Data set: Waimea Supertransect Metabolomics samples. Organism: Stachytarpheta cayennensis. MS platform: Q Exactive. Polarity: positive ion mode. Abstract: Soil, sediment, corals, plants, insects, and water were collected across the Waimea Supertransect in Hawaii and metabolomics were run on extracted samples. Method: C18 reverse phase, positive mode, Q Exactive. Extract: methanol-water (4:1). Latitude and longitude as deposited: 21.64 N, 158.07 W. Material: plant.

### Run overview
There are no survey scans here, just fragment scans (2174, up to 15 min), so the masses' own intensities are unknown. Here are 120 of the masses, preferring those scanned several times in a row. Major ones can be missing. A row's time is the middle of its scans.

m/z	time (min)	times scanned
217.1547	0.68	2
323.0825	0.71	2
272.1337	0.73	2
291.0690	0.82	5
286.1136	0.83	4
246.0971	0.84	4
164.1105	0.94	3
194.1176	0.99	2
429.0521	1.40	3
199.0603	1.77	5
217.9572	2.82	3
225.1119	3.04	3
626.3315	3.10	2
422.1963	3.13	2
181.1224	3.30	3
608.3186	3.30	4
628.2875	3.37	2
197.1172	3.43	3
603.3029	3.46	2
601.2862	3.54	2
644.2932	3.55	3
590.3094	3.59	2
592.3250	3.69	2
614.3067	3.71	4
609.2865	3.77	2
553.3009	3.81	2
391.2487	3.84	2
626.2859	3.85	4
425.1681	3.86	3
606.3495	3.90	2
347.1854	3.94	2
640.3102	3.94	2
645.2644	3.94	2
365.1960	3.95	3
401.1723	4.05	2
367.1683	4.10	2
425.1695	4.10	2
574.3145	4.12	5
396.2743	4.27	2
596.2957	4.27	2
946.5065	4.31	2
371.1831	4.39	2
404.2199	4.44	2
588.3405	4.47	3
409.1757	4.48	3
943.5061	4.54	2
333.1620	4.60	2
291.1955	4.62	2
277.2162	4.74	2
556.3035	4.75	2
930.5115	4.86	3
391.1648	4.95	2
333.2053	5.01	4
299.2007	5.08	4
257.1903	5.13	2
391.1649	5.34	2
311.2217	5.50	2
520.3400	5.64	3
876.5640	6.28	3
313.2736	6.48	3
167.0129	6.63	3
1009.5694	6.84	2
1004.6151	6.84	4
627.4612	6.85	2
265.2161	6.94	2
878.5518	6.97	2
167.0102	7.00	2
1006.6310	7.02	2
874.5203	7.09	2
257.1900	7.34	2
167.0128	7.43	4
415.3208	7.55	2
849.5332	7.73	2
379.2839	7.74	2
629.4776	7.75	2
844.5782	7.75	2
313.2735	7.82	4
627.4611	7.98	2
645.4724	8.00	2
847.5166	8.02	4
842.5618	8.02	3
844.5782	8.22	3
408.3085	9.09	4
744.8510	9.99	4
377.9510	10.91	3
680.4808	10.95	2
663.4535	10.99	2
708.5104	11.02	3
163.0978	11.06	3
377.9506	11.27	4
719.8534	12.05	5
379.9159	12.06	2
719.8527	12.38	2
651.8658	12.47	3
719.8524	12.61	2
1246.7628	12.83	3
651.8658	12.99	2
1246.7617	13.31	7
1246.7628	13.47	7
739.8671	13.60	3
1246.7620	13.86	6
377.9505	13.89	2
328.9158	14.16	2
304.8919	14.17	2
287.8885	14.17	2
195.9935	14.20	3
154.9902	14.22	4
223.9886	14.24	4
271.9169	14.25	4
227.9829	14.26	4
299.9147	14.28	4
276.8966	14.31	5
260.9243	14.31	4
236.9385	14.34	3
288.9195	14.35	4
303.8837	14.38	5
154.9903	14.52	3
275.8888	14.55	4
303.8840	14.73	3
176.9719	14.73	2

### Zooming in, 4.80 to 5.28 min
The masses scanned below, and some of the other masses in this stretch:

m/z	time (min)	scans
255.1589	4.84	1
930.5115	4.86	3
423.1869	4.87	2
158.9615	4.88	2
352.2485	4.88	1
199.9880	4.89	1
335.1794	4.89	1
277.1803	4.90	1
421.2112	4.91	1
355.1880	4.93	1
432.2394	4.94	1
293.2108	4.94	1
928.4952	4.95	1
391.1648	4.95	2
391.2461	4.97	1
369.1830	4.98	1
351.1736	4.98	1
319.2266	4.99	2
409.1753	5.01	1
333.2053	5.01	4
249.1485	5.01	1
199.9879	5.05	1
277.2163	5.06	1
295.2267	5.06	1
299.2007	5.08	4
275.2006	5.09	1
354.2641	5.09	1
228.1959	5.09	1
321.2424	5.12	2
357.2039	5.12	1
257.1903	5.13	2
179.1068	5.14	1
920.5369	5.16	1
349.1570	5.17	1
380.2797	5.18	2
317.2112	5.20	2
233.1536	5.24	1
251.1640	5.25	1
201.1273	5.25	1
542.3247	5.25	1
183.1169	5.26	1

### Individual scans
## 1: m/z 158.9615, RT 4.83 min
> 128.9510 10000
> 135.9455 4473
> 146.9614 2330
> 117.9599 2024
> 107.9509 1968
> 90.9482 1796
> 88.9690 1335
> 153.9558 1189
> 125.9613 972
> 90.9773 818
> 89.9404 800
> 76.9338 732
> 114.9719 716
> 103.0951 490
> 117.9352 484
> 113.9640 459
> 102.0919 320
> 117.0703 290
Reads as salt cluster ion.

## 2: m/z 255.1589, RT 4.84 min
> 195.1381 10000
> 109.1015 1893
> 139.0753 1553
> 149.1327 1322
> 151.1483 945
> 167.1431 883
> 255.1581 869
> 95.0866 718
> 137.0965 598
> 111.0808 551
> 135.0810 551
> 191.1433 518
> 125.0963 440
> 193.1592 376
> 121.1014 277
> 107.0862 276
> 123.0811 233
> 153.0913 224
Composition C14H23O4+; not identified further.
Assigned peaks: 95.0866 C7H11+ loss of C7H12O4; 109.1015 C8H13+ loss of C6H10O4; 111.0808 C7H11O+ loss of C7H12O3; 125.0963 C8H13O+ loss of C6H10O3; 135.0810 C9H11O+ loss of C5H12O3; 137.0965 C9H13O+ loss of C5H10O3; 139.0753 C8H11O2+ loss of C6H12O2; 149.1327 C11H17+ loss of C3H6O4; 151.1483 C11H19+ loss of C3H4O4; 167.1431 C11H19O+ loss of C3H4O3; 191.1433 C13H19O+ loss of CH2O2 + H2O; 195.1381 C12H19O2+ loss of C2H4O2; 255.1581 C14H23O4+ (precursor)

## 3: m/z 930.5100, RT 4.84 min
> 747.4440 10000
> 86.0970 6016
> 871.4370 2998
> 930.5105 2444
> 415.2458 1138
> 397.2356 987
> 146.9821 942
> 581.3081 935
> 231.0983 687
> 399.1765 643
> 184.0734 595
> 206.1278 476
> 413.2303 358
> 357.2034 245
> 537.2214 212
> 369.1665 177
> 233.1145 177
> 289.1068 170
Losses from the precursor: C3H9N to 871.4370. Small ions: 86.0970 C5H12N+.

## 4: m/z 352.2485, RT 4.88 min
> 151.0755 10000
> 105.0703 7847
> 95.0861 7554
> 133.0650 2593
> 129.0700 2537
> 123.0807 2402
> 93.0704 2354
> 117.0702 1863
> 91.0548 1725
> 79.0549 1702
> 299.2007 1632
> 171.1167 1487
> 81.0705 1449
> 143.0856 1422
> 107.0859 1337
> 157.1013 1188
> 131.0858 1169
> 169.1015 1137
Composition C20H34NO4+; not identified further.
Assigned peaks: 79.0549 C6H7+; 81.0705 C6H9+; 91.0548 C7H7+; 93.0704 C7H9+; 95.0861 C7H11+; 105.0703 C8H9+; 107.0859 C8H11+; 117.0702 C9H9+; 123.0807 C8H11O+; 129.0700 C10H9+; 131.0858 C10H11+; 133.0650 C9H9O+; 143.0856 C11H11+; 151.0755 C9H11O2+; 157.1013 C12H13+; 169.1015 C13H13+; 171.1167 C13H15+; 299.2007 C20H27O2+ loss of 2 H2O + NH3

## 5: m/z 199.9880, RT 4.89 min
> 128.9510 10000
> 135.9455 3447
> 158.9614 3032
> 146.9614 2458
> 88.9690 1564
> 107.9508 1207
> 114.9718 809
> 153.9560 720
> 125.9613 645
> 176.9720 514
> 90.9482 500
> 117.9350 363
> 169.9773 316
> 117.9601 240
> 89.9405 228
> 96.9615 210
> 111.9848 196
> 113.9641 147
Reads as inorganic or metal-containing ion.

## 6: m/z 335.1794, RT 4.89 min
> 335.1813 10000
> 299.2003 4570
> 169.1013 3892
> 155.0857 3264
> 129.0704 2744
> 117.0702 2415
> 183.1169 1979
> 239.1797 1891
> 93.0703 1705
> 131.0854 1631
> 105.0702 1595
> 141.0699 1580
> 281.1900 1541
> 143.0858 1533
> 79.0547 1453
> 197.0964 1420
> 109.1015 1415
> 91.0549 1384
Small ions: 169.1013 C13H13+, 155.0857 C12H11+, 143.0858 C11H11+, 141.0699 C11H9+, 131.0854 C10H11+, 129.0704 C10H9+, 117.0702 C9H9+, 109.1015 C8H13+, 105.0702 C8H9+, 93.0703 C7H9+, 91.0549 C7H7+, 79.0547 C6H7+. Often a marker: 91.0549 (benzyl or tropylium); isomers are possible.

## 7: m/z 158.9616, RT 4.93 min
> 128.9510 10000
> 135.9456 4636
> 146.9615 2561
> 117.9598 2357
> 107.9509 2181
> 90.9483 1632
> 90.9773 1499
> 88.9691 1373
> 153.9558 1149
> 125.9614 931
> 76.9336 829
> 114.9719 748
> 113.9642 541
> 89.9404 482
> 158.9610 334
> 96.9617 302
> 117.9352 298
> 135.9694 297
Reads as salt cluster ion.

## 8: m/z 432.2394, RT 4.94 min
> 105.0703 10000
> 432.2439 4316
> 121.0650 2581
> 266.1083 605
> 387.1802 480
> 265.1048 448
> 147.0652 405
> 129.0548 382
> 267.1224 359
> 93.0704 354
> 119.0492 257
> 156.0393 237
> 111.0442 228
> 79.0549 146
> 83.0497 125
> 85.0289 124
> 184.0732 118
Best ion formula, uncertain: C24H34NO6+.
Assigned peaks: 105.0703 C8H9+; 121.0650 C8H9O+; 147.0652 C6H11O4+; 387.1802 C22H27O6+ loss of C2H7N; 432.2439 C24H34NO6+ (precursor)

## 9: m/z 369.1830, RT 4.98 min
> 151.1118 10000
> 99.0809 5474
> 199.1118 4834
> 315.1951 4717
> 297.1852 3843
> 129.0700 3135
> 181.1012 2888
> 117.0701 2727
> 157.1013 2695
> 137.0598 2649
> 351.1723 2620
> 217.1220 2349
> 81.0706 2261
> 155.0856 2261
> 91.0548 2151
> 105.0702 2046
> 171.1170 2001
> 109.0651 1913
C20H30ClO4+; most likely C20H29ClO4 as [M+H]+. No structure assigned. Another ion of the same compound would help confirm this.
Assigned peaks: 81.0706 C6H9+; 91.0548 C7H7+; 99.0809 C6H11O+; 105.0702 C8H9+; 109.0651 C7H9O+; 117.0701 C9H9+; 129.0700 C10H9+; 137.0598 C8H9O2+; 151.1118 C10H15O+; 155.0856 C12H11+; 157.1013 C12H13+; 171.1170 C13H15+ loss of C7H15ClO4; 181.1012 C14H13+; 199.1118 C14H15O+; 297.1852 C20H25O2+; 351.1723 C20H28ClO3+ loss of H2O

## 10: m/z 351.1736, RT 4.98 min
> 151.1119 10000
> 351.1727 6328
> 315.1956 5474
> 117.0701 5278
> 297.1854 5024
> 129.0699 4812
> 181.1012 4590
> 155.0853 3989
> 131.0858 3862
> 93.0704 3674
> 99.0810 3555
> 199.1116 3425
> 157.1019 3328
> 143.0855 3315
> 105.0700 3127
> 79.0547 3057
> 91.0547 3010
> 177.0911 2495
Comes out with scan 9, and the two masses fit one molecule, C20H29ClO4, as [M+H]+ there and [M+H-H2O]+ here. From this scan alone: Small ions: 157.1019 C12H13+, 151.1119 C10H15O+, 143.0855 C11H11+, 131.0858 C10H11+, 129.0699 C10H9+, 117.0701 C9H9+, 105.0700 C8H9+, 99.0810 C6H11O+, 93.0704 C7H9+, 91.0547 C7H7+, 79.0547 C6H7+. Often a marker: 91.0547 (benzyl or tropylium); isomers are possible.

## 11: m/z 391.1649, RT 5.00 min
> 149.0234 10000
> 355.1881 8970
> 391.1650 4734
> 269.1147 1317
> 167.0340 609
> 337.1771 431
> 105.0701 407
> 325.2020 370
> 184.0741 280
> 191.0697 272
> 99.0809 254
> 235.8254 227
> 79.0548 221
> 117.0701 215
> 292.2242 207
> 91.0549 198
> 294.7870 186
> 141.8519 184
Elutes with scan 9, and together they fit one molecule, C20H29ClO4, as [M+H]+ there and [M+Na]+ here. The ion is then C20H29ClNaO4+.
Assigned peaks: 105.0701 C8H9+; 149.0234 C8H5O3+; 167.0340 C8H7O4+; 269.1147 C15H18NaO3+ loss of C5H11ClO; 355.1881 C20H28NaO4+ loss of HCl; 391.1650 C20H29ClNaO4+ (precursor)

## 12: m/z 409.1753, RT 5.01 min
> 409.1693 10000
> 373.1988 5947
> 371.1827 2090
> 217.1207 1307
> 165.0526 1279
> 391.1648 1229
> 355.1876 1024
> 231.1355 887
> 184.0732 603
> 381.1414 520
Losses from the precursor: H2O to 391.1648, HCl to 373.1988.

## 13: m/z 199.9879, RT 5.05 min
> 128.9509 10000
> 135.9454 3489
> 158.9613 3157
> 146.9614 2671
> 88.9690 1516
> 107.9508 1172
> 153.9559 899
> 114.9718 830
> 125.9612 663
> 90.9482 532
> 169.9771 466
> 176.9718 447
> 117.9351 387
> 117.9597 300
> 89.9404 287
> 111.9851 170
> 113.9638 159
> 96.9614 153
Reads as inorganic or metal-containing ion.

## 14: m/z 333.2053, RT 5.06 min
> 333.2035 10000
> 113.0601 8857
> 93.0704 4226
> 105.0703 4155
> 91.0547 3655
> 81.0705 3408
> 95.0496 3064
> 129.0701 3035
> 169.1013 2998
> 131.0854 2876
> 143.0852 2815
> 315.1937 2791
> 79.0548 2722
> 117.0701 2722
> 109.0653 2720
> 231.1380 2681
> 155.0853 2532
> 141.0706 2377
Tentative formulas, best first: C20H29O4+, score 0.81. Assuming C20H29O4+: fragment formulas: 231.1380 C15H19O2+, 169.1013 C13H13+, 155.0853 C12H11+, 143.0852 C11H11+, 141.0706 C11H9+, 131.0854 C10H11+, 129.0701 C10H9+, 117.0701 C9H9+, 113.0601 C6H9O2+, 109.0653 C7H9O+, 105.0703 C8H9+, 95.0496 C6H7O+, 93.0704 C7H9+, 91.0547 C7H7+, 81.0705 C6H9+, 79.0548 C6H7+. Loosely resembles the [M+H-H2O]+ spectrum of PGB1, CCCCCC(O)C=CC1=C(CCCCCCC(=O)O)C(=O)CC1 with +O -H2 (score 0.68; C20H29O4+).

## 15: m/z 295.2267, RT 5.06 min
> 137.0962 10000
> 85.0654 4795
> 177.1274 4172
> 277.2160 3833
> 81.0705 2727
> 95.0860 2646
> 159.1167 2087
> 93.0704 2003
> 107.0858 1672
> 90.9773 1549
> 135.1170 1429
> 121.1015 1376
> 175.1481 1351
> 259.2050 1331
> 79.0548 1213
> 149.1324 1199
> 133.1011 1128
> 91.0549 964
Composition C18H31O3+; not identified further.
Assigned peaks: 79.0548 C6H7+; 81.0705 C6H9+; 85.0654 C5H9O+; 91.0549 C7H7+; 93.0704 C7H9+; 95.0860 C7H11+; 107.0858 C8H11+ loss of C10H20O3; 121.1015 C9H13+ loss of C9H18O3; 133.1011 C10H13+ loss of C8H18O3; 135.1170 C10H15+ loss of C8H16O3; 137.0962 C9H13O+ loss of C9H18O2; 149.1324 C11H17+ loss of C7H14O3; 159.1167 C12H15+; 175.1481 C13H19+ loss of C5H12O3; 177.1274 C12H17O+ loss of C6H14O2

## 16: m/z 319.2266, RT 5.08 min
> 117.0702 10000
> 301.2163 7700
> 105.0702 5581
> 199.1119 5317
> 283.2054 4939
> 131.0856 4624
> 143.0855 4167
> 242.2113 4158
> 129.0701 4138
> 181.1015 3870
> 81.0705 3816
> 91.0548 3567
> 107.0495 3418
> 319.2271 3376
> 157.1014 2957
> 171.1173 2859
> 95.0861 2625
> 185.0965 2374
Composition C20H31O3+; not identified further.
Assigned peaks: 81.0705 C6H9+; 91.0548 C7H7+; 95.0861 C7H11+; 105.0702 C8H9+; 107.0495 C7H7O+; 117.0702 C9H9+; 129.0701 C10H9+ loss of C10H22O3; 131.0856 C10H11+ loss of C10H20O3; 143.0855 C11H11+ loss of C9H20O3; 157.1014 C12H13+ loss of C8H18O3; 171.1173 C13H15+ loss of C7H16O3; 301.2163 C20H29O2+ loss of H2O; 319.2271 C20H31O3+ (precursor)

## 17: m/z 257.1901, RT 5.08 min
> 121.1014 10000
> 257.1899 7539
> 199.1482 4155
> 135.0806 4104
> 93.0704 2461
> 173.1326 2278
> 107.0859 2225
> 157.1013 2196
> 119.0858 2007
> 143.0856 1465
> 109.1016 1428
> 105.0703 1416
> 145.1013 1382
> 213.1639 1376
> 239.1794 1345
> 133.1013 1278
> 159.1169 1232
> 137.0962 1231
Composition C18H25O+; not identified further. Class: Prenol lipids.
Assigned peaks: 93.0704 C7H9+ loss of C11H16O; 105.0703 C8H9+ loss of C10H16O; 107.0859 C8H11+ loss of C10H14O; 109.1016 C8H13+ loss of C10H12O; 119.0858 C9H11+ loss of C9H14O; 121.1014 C9H13+ loss of C9H12O; 133.1013 C10H13+ loss of C8H12O; 135.0806 C9H11O+ loss of C9H14; 137.0962 C9H13O+ loss of C9H12; 143.0856 C11H11+ loss of C7H14O; 145.1013 C11H13+ loss of C7H12O; 157.1013 C12H13+ loss of C6H12O; 159.1169 C12H15+ loss of C6H10O; 173.1326 C13H17+ loss of C5H8O; 199.1482 C15H19+ loss of C3H6O; 213.1639 C16H21+ loss of C2H4O; 239.1794 C18H23+ loss of H2O; 257.1899 C18H25O+ (precursor)

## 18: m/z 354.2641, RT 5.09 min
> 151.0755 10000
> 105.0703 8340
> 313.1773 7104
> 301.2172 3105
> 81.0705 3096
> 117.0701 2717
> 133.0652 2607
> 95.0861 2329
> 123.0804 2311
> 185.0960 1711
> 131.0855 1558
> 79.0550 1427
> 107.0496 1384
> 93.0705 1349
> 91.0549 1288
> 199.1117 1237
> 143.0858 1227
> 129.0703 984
C20H36NO4+; most likely C20H32O4 as [M+NH4]+. No structure assigned.
Assigned peaks: 79.0550 C6H7+; 81.0705 C6H9+; 91.0549 C7H7+; 93.0705 C7H9+; 95.0861 C7H11+; 105.0703 C8H9+; 107.0496 C7H7O+; 117.0701 C9H9+; 123.0804 C8H11O+; 129.0703 C10H9+; 131.0855 C10H11+; 133.0652 C9H9O+; 143.0858 C11H11+; 151.0755 C9H11O2+; 185.0960 C13H13O+; 301.2172 C20H29O2+ loss of 2 H2O + NH3

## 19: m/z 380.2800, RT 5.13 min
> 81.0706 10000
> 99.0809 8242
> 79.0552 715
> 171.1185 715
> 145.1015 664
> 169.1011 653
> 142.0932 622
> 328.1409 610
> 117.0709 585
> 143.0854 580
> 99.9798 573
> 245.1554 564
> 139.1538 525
Best ion formula, uncertain: C22H38NO4+.
Assigned peaks: 79.0552 C6H7+; 81.0706 C6H9+; 99.0809 C6H11O+; 117.0709 C9H9+; 143.0854 C11H11+; 145.1015 C11H13+; 169.1011 C13H13+

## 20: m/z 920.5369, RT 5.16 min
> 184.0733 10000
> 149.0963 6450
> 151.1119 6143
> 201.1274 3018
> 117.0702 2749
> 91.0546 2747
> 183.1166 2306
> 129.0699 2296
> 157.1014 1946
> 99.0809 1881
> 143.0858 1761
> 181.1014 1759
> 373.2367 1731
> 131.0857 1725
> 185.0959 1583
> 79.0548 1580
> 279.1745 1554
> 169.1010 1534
Small ions: 157.1014 C12H13+, 151.1119 C10H15O+, 149.0963 C10H13O+, 143.0858 C11H11+, 131.0857 C10H11+, 129.0699 C10H9+, 117.0702 C9H9+, 99.0809 C6H11O+, 91.0546 C7H7+, 79.0548 C6H7+. Often a marker: 91.0546 (benzyl or tropylium); isomers are possible.

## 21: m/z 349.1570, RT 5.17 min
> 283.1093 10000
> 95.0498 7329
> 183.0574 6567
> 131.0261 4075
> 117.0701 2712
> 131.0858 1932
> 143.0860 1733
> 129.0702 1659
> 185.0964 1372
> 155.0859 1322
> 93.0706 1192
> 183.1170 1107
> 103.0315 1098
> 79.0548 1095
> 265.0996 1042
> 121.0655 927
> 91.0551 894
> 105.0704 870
Small ions: 155.0859 C12H11+, 143.0860 C11H11+, 131.0858 C10H11+, 129.0702 C10H9+, 121.0655 C8H9O+, 117.0701 C9H9+, 105.0704 C8H9+, 95.0498 C6H7O+, 93.0706 C7H9+, 91.0551 C7H7+, 79.0548 C6H7+. Tentative formulas, best first: C19H26O4P+, score 0.21; C18H22FN2O4+, score 0.19.

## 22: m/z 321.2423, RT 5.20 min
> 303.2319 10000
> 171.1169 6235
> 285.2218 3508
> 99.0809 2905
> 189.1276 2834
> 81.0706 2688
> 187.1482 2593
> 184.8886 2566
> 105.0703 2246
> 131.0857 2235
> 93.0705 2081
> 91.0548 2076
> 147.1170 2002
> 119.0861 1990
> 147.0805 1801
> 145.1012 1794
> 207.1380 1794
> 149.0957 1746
Composition C20H33O3+; not identified further.
Assigned peaks: 81.0706 C6H9+; 91.0548 C7H7+; 93.0705 C7H9+; 99.0809 C6H11O+; 105.0703 C8H9+; 119.0861 C9H11+; 131.0857 C10H11+ loss of C10H22O3; 145.1012 C11H13+ loss of C9H20O3; 147.0805 C10H11O+ loss of C10H22O2; 147.1170 C11H15+ loss of C9H18O3; 149.0957 C10H13O+ loss of C10H20O2; 171.1169 C13H15+; 187.1482 C14H19+ loss of C6H14O3; 189.1276 C13H17O+ loss of C7H16O2; 207.1380 C13H19O2+ loss of C7H14O; 285.2218 C20H29O+ loss of 2 H2O; 303.2319 C20H31O2+ loss of H2O

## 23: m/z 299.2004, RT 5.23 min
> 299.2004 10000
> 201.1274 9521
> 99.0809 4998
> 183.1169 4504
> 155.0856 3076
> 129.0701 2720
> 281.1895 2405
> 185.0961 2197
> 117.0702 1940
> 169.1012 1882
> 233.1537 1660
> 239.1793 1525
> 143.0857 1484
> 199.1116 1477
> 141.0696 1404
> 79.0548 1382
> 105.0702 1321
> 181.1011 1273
Composition C20H27O2+; not identified further.
Assigned peaks: 79.0548 C6H7+; 99.0809 C6H11O+; 105.0702 C8H9+ loss of C12H18O2; 117.0702 C9H9+ loss of C11H18O2; 129.0701 C10H9+ loss of C10H18O2; 141.0696 C11H9+ loss of C9H18O2; 143.0857 C11H11+ loss of C9H16O2; 155.0856 C12H11+ loss of C8H16O2; 169.1012 C13H13+ loss of C7H14O2; 181.1011 C14H13+ loss of C6H14O2; 183.1169 C14H15+ loss of C6H12O2; 185.0961 C13H13O+ loss of C7H14O; 199.1116 C14H15O+ loss of C6H12O; 201.1274 C14H17O+ loss of C6H10O; 233.1537 C15H21O2+ loss of C5H6; 239.1793 C18H23+ loss of C2H4O2; 299.2004 C20H27O2+ (precursor)

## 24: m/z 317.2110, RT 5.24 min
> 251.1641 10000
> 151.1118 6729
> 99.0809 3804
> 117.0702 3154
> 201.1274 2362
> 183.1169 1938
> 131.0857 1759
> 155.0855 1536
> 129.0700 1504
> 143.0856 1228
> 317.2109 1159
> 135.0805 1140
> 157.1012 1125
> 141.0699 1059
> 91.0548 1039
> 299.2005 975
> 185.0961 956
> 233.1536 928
Composition C20H29O3+; not identified further.
Assigned peaks: 91.0548 C7H7+; 99.0809 C6H11O+; 117.0702 C9H9+; 129.0700 C10H9+ loss of C10H20O3; 131.0857 C10H11+ loss of C10H18O3; 135.0805 C9H11O+ loss of C11H18O2; 141.0699 C11H9+ loss of C9H20O3; 143.0856 C11H11+ loss of C9H18O3; 151.1118 C10H15O+ loss of C10H14O2; 155.0855 C12H11+ loss of C8H18O3; 157.1012 C12H13+ loss of C8H16O3; 183.1169 C14H15+ loss of C6H14O3; 185.0961 C13H13O+ loss of C7H16O2; 201.1274 C14H17O+ loss of C6H12O2; 233.1536 C15H21O2+ loss of C5H8O; 251.1641 C15H23O3+ loss of C5H6; 299.2005 C20H27O2+ loss of H2O; 317.2109 C20H29O3+ (precursor)

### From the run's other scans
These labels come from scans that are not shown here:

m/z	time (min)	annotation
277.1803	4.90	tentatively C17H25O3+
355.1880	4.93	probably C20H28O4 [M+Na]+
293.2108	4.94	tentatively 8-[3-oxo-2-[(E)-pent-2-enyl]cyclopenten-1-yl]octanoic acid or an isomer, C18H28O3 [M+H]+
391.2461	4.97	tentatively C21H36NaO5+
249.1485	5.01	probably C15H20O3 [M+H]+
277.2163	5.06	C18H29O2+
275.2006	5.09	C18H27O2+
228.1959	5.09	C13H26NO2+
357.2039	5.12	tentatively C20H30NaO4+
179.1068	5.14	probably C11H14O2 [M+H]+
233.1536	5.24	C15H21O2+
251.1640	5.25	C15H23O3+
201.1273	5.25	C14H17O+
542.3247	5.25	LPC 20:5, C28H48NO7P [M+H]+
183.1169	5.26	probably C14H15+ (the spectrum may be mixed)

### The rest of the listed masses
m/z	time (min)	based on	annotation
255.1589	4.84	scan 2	C14H23O4+
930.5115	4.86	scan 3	unlabelled
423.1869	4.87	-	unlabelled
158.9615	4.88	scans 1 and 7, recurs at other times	probably a salt cluster ion (perhaps background, or a peak's tail)
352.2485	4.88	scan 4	C20H34NO4+
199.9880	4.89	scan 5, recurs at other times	probably an inorganic or metal-containing ion (perhaps background, or a peak's tail)
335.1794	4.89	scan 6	unlabelled
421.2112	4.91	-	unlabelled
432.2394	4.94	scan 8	tentatively C24H34NO6+
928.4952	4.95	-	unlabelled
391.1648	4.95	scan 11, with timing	probably [M+Na]+ of the molecule that gives 369.1830 (C20H29ClO4)
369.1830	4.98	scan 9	probably C20H29ClO4 [M+H]+
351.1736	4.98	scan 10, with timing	probably [M+H-H2O]+ of the molecule that gives 369.1830 (C20H29ClO4)
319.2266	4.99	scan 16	C20H31O3+
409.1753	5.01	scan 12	unlabelled
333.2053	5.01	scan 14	unlabelled
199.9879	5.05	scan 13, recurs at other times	probably an inorganic or metal-containing ion (perhaps background, or a peak's tail)
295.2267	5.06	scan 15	C18H31O3+
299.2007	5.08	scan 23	C20H27O2+
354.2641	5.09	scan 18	probably C20H32O4 [M+NH4]+
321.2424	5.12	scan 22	C20H33O3+
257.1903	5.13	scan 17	C18H25O+
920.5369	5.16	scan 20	unlabelled
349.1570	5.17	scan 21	unlabelled
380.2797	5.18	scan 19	tentatively C22H38NO4+
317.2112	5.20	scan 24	C20H29O3+

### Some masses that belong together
- At 4.98 min, 3 masses probably come from one molecule, C20H29ClO4: 369.1830 [M+H]+, 391.1648 [M+Na]+ and 351.1736 [M+H-H2O]+.